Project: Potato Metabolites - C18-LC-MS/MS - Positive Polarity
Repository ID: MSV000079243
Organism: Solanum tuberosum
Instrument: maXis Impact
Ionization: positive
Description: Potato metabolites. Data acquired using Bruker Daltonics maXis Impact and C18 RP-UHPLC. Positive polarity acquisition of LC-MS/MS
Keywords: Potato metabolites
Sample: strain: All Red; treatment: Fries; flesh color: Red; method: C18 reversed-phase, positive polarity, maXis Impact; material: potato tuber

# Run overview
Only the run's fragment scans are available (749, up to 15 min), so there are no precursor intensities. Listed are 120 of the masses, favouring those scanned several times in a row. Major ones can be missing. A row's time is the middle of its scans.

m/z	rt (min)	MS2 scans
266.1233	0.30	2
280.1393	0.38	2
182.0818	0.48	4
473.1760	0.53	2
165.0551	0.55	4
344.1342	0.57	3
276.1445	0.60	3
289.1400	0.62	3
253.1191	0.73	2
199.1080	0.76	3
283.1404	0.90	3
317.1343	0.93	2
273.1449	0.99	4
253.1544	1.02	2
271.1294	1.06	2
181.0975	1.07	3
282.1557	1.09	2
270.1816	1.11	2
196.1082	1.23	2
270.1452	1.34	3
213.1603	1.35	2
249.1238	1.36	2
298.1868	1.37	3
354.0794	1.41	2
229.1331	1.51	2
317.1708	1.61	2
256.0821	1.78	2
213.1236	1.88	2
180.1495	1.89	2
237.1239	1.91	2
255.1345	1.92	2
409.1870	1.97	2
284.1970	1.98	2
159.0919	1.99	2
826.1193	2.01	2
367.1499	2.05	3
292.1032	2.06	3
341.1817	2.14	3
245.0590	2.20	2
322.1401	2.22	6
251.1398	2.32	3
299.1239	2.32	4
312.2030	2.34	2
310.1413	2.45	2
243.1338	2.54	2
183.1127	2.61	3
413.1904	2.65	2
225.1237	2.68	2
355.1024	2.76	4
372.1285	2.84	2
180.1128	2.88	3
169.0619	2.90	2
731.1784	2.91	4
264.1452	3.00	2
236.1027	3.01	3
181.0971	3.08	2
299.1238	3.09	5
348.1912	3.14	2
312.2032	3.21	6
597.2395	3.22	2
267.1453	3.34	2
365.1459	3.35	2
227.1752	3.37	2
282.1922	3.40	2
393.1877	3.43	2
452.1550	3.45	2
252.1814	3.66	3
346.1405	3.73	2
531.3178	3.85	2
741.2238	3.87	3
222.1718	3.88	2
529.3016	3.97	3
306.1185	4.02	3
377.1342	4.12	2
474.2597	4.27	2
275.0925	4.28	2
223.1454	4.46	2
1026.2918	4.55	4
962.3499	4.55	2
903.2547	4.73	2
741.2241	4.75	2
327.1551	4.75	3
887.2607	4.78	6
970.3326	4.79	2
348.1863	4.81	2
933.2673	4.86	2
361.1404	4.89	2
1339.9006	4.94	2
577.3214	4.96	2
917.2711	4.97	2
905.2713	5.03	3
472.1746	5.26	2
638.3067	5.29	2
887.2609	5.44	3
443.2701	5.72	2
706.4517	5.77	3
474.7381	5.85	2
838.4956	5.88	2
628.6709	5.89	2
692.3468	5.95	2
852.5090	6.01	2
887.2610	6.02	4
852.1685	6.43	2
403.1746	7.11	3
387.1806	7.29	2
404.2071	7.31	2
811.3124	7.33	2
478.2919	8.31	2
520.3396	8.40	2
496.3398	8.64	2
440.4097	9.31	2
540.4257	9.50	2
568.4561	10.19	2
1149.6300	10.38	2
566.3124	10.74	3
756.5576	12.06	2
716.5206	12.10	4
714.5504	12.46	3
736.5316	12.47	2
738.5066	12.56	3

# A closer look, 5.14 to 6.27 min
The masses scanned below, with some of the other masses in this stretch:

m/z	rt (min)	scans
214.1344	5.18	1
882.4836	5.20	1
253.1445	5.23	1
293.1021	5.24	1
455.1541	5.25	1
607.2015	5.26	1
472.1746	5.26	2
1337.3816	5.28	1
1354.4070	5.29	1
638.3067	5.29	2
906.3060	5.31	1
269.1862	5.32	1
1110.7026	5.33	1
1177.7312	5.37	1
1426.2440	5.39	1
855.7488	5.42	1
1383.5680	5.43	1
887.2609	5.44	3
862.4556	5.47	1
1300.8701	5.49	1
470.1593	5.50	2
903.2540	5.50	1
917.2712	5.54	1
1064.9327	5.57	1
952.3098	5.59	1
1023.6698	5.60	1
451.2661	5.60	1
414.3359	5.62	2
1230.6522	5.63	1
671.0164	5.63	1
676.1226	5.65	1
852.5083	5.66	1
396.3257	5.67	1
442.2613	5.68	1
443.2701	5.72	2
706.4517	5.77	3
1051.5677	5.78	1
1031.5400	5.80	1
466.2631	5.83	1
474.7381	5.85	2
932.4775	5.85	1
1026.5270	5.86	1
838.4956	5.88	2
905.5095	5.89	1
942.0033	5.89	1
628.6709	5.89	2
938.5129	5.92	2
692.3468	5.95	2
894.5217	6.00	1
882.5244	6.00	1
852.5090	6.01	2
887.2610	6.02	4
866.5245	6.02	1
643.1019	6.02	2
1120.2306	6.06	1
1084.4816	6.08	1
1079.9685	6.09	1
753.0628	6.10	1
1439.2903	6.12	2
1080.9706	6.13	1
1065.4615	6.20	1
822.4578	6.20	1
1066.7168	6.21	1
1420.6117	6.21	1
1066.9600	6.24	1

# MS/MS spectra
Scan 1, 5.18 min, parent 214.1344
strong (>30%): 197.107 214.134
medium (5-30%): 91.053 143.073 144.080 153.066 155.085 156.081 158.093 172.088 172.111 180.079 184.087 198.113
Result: Ion C13H16N3+, likely [M+H]+ of C13H15N3; structure open.
Assigned peaks:
- 214.134 C13H16N3+ (precursor)
- 197.107 C13H13N2+
- 184.087 C11H10N3+
- 172.111 C12H14N+
- 172.088 C10H10N3+
- 156.081 C11H10N+
- 155.085 C12H11+
- 144.080 C10H10N+
- 143.073 C10H9N+•
- 91.053 C7H7+

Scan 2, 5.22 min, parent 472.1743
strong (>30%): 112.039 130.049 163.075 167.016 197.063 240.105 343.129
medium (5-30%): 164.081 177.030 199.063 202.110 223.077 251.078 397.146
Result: Ion C20H30N3O8S+, likely [M+H]+ of C20H29N3O8S; structure open.
Assigned peaks:
- 397.146 C17H23N3O8+•
- 343.129 C18H19N2O5+
- 251.078 C12H13NO5+•
- 240.105 C12H18NO2S+
- 202.110 C12H14N2O+•
- 199.063 C6H15O5S+
- 197.063 C10H13O2S+
- 177.030 C8H5N2O3+
- 167.016 C8H7O2S+
- 163.075 C10H11O2+
- 130.049 C5H8NO3+
- 112.039 C5H6NO2+
Ranked candidates for C20H29N3O8S [M+H]+:
- CC(C)(C)c1cc(O)c(SCC(NC(=O)CCC(N)C(=O)O)C(=O)NCC(=O)O)cc1O (11%)
- none of these (89%)

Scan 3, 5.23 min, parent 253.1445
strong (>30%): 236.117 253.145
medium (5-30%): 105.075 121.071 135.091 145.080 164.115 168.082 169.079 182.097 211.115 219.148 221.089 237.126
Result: Neutral losses: NH3 to 236.117. Formula: undetermined. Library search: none.

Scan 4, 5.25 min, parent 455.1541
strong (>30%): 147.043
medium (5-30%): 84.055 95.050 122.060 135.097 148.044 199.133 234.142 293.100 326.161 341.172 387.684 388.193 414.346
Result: Neutral losses: C6H10O5 to 293.100. Small ions: 95.050 C6H7O+, 84.055 C3H6N3+. Formula: undetermined. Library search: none.

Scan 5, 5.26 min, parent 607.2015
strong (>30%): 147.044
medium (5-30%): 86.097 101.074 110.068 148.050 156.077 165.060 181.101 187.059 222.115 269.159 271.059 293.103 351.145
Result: Composition C29H35O14+; not identified further.
Assigned peaks:
- 351.145 C18H23O7+
- 293.103 C15H17O6+
- 271.059 C15H11O5+
- 269.159 C11H25O7+
- 187.059 C8H11O5+
- 181.101 C14H13+
- 147.044 C9H7O2+

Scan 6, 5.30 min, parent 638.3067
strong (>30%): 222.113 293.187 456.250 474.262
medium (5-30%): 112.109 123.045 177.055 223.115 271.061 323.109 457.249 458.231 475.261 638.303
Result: Tentative composition C34H44N3O9+.
Assigned peaks:
- 638.303 C34H44N3O9+ (precursor)
- 457.249 C29H33N2O3+
- 323.109 C11H19N2O9+
- 293.187 C16H25N2O3+
- 271.061 C15H11O5+
- 222.113 C12H16NO3+
- 177.055 C10H9O3+
- 123.045 C7H7O2+
Ranked candidates for C34H43N3O9 [M+H]+:
- O=C(CCc1ccc(O)c(O)c1)NCCCCN(CCCNC(=O)CCc1ccc(O)c(O)c1)C(=O)CCc1ccc(O)c(O)c1 (37%)
- O=C(CCc1ccc(O)c(O)c1)NCCCN(CCCCNC(=O)CCc1cc(O)ccc1O)C(=O)CCc1ccc(O)c(O)c1 (in silico) (4%)
- none of these (59%)

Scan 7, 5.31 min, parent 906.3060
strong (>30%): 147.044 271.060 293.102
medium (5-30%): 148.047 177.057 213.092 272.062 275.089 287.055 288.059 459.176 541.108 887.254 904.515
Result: Tentative composition C42H52NO21+.
Assigned peaks:
- 459.176 C35H23O+
- 293.102 C15H17O6+
- 287.055 C15H11O6+
- 275.089 C15H15O5+
- 271.060 C15H11O5+
- 213.092 C14H13O2+
- 177.057 C13H7N+•
- 147.044 C9H7O2+

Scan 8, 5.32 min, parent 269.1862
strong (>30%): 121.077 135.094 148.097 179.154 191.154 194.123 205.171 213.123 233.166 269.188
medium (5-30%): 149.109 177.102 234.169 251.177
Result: Possibly a dimer of the ion at 135.094. Neutral losses: H2O to 251.177, 2 H2O to 233.166, C4H8 to 213.123, CH2O2 + H2O to 205.171. Small ions: 148.097 C6H14NO3+. Formula: undetermined. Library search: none.

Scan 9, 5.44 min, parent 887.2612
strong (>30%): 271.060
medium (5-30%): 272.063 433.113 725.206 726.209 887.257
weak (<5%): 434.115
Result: Ion C42H47O21+, likely [M]+ of C42H47O21; structure open.
Assigned peaks:
- 887.257 C42H47O21+ (precursor)
- 725.206 C36H37O16+
- 433.113 C21H21O10+
- 271.060 C15H11O5+
Ranked candidates for C42H47O21 [M]+:
- Pelargonidin 3-(4'''-p-coumarylrutinoside)-5-glucoside, CC1OC(OCC2OC(Oc3cc4c(OC5OC(CO)C(O)C(O)C5O)cc(O)cc4[o+]c3-c3ccc(O)cc3)C(O)C(O)C2O)C(O)C(O)C1OC(=O)C=Cc1ccc(O)cc1 (46%)
- none of these (54%)

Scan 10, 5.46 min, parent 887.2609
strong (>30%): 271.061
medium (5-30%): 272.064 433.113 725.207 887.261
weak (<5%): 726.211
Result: Ion C42H47O21+, likely [M]+ of C42H47O21; structure open.
Assigned peaks:
- 887.261 C42H47O21+ (precursor)
- 725.207 C36H37O16+
- 433.113 C21H21O10+
- 271.061 C15H11O5+
Ranked candidates for C42H47O21 [M]+:
- Pelargonidin 3-(4'''-p-coumarylrutinoside)-5-glucoside, CC1OC(OCC2OC(Oc3cc4c(OC5OC(CO)C(O)C(O)C5O)cc(O)cc4[o+]c3-c3ccc(O)cc3)C(O)C(O)C2O)C(O)C(O)C1OC(=O)C=Cc1ccc(O)cc1 (46%)
- none of these (54%)

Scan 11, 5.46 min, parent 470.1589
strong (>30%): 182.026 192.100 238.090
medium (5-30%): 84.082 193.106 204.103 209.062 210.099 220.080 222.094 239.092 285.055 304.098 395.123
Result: Ion C20H28N3O8S+, likely [M+H]+ of C20H27N3O8S; structure open.
Assigned peaks:
- 285.055 C11H13N2O5S+
- 238.090 C12H16NO2S+
- 222.094 C12H16NOS+
- 220.080 C12H14NOS+
- 210.099 C7H16NO6+
- 209.062 C11H13O2S+
- 204.103 C12H14NO2+
- 182.026 C8H8NO2S+

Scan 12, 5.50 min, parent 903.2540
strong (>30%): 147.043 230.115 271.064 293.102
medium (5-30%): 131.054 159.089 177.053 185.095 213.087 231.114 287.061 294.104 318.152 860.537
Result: Tentative composition C42H47O22+.

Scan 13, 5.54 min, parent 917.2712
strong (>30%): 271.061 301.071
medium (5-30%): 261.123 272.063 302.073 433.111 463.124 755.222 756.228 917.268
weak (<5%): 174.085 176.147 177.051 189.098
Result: Ion C43H49O22+, likely [M]+ of C43H49O22; structure open.
Assigned peaks:
- 917.268 C43H49O22+ (precursor)
- 463.124 C22H23O11+
- 433.111 C21H21O10+
- 301.071 C16H13O6+
- 271.061 C15H11O5+
Ranked candidates for C43H49O22 [M]+:
- Pelargonidin 3-(4'''-feruloylrutinoside)-5-glucoside, COc1cc(C=CC(=O)OC2C(C)OC(OCC3OC(Oc4cc5c(OC6OC(CO)C(O)C(O)C6O)cc(O)cc5[o+]c4-c4ccc(O)cc4)C(O)C(O)C3O)C(O)C2O)ccc1O (27%)
- none of these (73%)

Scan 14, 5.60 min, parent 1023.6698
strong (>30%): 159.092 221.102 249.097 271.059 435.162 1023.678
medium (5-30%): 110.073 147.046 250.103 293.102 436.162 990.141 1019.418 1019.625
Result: Small ions: 159.092 C10H11N2+. Possible markers: 159.092 (tryptophan immonium). Formula: undetermined. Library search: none.

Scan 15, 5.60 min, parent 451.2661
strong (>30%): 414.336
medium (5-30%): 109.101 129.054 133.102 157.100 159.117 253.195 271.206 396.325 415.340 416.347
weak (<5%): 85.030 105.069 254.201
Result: Small ions: 159.117 C12H15+, 133.102 C10H13+, 109.101 C8H13+. Formula: undetermined. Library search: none.

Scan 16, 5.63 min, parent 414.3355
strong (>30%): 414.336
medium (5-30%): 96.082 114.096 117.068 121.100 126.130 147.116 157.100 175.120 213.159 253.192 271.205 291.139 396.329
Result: Composition C27H44NO2+; not identified further. A better scan would help confirm this.

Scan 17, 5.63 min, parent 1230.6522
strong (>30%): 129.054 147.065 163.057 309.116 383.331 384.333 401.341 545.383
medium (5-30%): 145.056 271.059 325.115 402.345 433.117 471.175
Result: Ion C57H100NO27+, likely [M+NH4]+ of C57H96O27; structure open.
Assigned peaks:
- 471.175 C36H23O+
- 433.117 C14H25O15+
- 401.341 C27H45O2+
- 383.331 C27H43O+
- 309.116 C12H21O9+
- 271.059 C15H11O5+
- 147.065 C6H11O4+
- 129.054 C6H9O3+

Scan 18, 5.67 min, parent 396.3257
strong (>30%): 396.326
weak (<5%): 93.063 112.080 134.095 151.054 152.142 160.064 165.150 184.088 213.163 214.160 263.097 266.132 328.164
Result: Tentative composition C27H42NO+. A better scan would help confirm this.

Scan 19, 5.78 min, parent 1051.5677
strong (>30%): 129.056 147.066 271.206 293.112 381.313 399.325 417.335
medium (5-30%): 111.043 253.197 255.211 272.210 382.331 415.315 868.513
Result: Ion C51H87O22+, likely [M+H]+ of C51H86O22; structure open.
Assigned peaks:
- 868.513 C46H76O15+•
- 417.335 C27H45O3+
- 399.325 C27H43O2+
- 381.313 C27H41O+
- 271.206 C19H27O+
- 255.211 C19H27+
- 147.066 C6H11O4+
- 111.043 C6H7O2+

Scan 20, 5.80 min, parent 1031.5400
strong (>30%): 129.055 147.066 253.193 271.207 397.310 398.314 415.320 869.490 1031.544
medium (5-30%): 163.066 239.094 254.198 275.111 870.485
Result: Composition C51H83O21+; not identified further.
Assigned peaks:
- 1031.544 C51H83O21+ (precursor)
- 870.485 C41H74O19+•
- 869.490 C45H73O16+
- 415.320 C27H43O3+
- 397.310 C27H41O2+
- 275.111 C12H19O7+
- 271.207 C19H27O+
- 253.193 C19H25+
- 147.066 C6H11O4+
- 129.055 C6H9O3+

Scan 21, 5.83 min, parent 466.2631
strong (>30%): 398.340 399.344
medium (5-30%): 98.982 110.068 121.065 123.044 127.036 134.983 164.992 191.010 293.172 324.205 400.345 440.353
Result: Formula: undetermined. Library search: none.

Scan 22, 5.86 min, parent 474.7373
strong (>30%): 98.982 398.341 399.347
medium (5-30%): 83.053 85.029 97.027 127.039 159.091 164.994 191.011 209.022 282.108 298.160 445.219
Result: Small ions: 85.029 C4H5O2+. Formula: undetermined. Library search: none.

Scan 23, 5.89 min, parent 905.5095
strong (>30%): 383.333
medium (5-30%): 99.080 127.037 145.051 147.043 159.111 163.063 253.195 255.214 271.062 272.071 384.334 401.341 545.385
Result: Ion C45H77O18+, likely [M+H]+ of C45H76O18; structure open.
Assigned peaks:
- 545.385 C33H53O6+
- 401.341 C27H45O2+
- 383.333 C27H43O+
- 253.195 C19H25+
- 147.043 C9H7O2+
- 145.051 C6H9O4+
- 99.080 C6H11O+
Ranked candidates for C45H76O18 [M+H]+:
- CC(C)C(CCC(C)C1C(O)CC2C3CC=C4CC(OC5OC(COC6OC(CO)C(O)C(O)C6O)C(O)C(O)C5O)CCC4(C)C3CCC21C)OC1OC(CO)C(O)C(O)C1O (15%)
- CC(CCC1OC2CC3C4CCC5CC(OC6OC(CO)C(O)C(O)C6OC6OC(CO)C(O)C(O)C6O)CCC5(C)C4CCC3(C)C2C1C)COC1C(CO)OC(O)C(O)C1O (7%)
- none of these (78%)

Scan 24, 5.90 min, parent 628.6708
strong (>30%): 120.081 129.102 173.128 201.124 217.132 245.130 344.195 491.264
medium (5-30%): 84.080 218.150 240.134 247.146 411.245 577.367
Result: Small ions: 120.081 C8H10N+, 84.080 C5H10N+. Possible markers: 120.081 (phenylalanine immonium), 84.080 (lysine or pipecolate immonium). Formula: undetermined. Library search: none.

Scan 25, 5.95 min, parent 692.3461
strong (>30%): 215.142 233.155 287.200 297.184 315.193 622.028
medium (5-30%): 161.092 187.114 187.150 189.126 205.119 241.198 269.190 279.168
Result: Tentative composition C32H54NO15+.
Assigned peaks:
- 315.193 C20H27O3+
- 297.184 C20H25O2+
- 287.200 C19H27O2+
- 269.190 C19H25O+
- 233.155 C15H21O2+
- 215.142 C15H19O+
- 189.126 C13H17O+

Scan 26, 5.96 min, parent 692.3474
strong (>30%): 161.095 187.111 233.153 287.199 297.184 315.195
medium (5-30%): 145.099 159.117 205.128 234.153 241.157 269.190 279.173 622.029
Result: Ion C32H54NO15+, likely [M+NH4]+ of C32H50O15; structure open.
Assigned peaks:
- 315.195 C20H27O3+
- 297.184 C20H25O2+
- 287.199 C19H27O2+
- 279.173 C20H23O+
- 269.190 C19H25O+
- 241.157 C17H21O+
- 233.153 C15H21O2+
- 187.111 C13H15O+
- 161.095 C11H13O+
- 159.117 C12H15+

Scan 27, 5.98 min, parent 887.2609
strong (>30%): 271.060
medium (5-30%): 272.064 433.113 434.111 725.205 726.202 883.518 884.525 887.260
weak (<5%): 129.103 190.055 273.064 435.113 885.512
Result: Level 3: related to the [M]+ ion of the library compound, COc1cc(-c2[o+]c3cccc(OC4OC(CO)C(O)C(O)C4O)c3cc2OC2OC(COC3OC(C)C(OC(=O)C=Cc4ccc(O)cc4)C(O)C3O)C(O)C(O)C2O)cc(O)c1O, with -CH2O (-30.0106 Da). (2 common, 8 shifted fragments) Ion formula C42H47O21+. Treat the relationship as a lead only.
Assigned peaks:
- 887.260 C42H47O21+ (precursor)
- 725.205 C36H37O16+
- 435.113 C17H23O13+
- 433.113 C21H21O10+
- 271.060 C15H11O5+

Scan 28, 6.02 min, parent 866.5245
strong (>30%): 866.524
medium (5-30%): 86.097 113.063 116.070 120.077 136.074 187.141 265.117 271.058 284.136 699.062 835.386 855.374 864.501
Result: Small ions: 116.070 C5H10NO2+, 86.097 C5H12N+. Possible markers: 86.097 (leucine or isoleucine immonium). Formula: undetermined. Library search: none.

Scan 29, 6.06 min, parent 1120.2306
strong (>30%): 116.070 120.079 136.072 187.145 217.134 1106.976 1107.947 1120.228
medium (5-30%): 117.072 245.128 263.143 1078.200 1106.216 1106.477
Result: Small ions: 116.070 C5H10NO2+. Formula: undetermined. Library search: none.

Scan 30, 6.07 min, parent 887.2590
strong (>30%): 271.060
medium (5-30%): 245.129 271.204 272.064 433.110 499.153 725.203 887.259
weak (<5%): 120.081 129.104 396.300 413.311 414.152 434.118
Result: Ion C42H47O21+, likely [M]+ of C42H47O21; structure open.
Assigned peaks:
- 887.259 C42H47O21+ (precursor)
- 725.203 C36H37O16+
- 499.153 C15H31O18+
- 271.204 C19H27O+
- 271.060 C15H11O5+
Ranked candidates for C42H47O21 [M]+:
- Pelargonidin 3-(4'''-p-coumarylrutinoside)-5-glucoside, CC1OC(OCC2OC(Oc3cc4c(OC5OC(CO)C(O)C(O)C5O)cc(O)cc4[o+]c3-c3ccc(O)cc3)C(O)C(O)C2O)C(O)C(O)C1OC(=O)C=Cc1ccc(O)cc1 (46%)
- none of these (54%)

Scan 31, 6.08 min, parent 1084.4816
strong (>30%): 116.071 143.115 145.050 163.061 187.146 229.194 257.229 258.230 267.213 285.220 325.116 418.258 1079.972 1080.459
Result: Small ions: 116.071 C5H10NO2+. Formula: undetermined. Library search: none.

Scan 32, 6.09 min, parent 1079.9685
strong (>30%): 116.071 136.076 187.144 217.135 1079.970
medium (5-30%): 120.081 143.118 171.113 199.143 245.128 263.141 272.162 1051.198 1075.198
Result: Small ions: 136.076 C8H10NO+, 120.081 C8H10N+, 116.071 C5H10NO2+. Possible markers: 136.076 (tyrosine immonium), 120.081 (phenylalanine immonium). Formula: undetermined. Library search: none.

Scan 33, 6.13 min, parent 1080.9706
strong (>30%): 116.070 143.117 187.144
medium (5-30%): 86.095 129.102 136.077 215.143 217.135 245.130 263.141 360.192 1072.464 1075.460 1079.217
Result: Small ions: 116.070 C5H10NO2+, 86.095 C5H12N+. Possible markers: 86.095 (leucine or isoleucine immonium). Formula: undetermined. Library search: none.

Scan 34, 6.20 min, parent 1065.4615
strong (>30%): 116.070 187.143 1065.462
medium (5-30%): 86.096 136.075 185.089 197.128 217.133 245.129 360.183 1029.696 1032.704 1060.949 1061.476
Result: Small ions: 116.070 C5H10NO2+, 86.096 C5H12N+. Formula: undetermined. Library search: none.

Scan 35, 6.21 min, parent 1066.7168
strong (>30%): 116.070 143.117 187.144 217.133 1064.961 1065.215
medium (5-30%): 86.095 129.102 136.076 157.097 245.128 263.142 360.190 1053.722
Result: Small ions: 116.070 C5H10NO2+. Formula: undetermined. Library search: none.

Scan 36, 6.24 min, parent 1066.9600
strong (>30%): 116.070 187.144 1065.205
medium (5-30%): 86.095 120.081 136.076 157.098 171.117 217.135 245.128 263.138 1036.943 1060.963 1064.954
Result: Small ions: 171.117 C13H15+, 136.076 C8H10NO+, 120.081 C8H10N+, 116.070 C5H10NO2+. Possible markers: 136.076 (tyrosine immonium), 120.081 (phenylalanine immonium). Formula: undetermined. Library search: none.

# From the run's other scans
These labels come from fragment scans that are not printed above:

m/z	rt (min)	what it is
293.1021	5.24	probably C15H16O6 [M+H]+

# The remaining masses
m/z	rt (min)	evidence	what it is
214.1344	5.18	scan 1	probably C13H15N3 [M+H]+
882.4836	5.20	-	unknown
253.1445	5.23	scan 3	unknown
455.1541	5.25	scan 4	unknown
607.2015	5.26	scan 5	C29H35O14+
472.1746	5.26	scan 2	probably C20H29N3O8S [M+H]+
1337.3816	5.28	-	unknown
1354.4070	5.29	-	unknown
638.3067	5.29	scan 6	tentatively C34H44N3O9+
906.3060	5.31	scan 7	tentatively C42H52NO21+
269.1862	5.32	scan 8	unknown
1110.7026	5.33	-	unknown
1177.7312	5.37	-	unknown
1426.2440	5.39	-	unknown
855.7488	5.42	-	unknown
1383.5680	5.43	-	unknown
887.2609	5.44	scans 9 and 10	probably C42H47O21 [M]+
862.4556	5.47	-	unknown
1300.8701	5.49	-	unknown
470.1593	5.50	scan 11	probably C20H27N3O8S [M+H]+
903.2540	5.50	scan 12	tentatively C42H47O22+
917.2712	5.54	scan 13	probably C43H49O22 [M]+
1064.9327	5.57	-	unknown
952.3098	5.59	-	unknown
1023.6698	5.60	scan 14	unknown
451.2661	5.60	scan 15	unknown
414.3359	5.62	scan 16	probably C27H44NO2+
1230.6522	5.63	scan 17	probably C57H96O27 [M+NH4]+
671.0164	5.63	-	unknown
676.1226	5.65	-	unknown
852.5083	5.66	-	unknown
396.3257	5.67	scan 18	tentatively C27H42NO+
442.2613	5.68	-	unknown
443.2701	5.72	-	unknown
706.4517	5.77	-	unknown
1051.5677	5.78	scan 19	probably C51H86O22 [M+H]+
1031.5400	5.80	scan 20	C51H83O21+
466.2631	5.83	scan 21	unknown
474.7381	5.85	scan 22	unknown
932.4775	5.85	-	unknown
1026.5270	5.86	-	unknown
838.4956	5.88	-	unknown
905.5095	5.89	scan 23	probably C45H76O18 [M+H]+
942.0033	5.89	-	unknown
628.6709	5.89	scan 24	unknown
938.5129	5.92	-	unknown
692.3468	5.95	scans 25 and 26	probably C32H50O15 [M+NH4]+
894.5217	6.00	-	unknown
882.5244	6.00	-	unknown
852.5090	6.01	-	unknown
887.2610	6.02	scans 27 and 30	probably C42H47O21 [M]+
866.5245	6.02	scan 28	unknown
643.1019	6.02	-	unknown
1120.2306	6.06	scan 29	unknown
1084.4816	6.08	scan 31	unknown
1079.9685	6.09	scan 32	unknown
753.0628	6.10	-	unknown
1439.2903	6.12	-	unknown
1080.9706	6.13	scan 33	unknown
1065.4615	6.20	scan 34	unknown
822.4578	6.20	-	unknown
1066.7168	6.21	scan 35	unknown
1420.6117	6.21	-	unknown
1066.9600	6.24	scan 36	unknown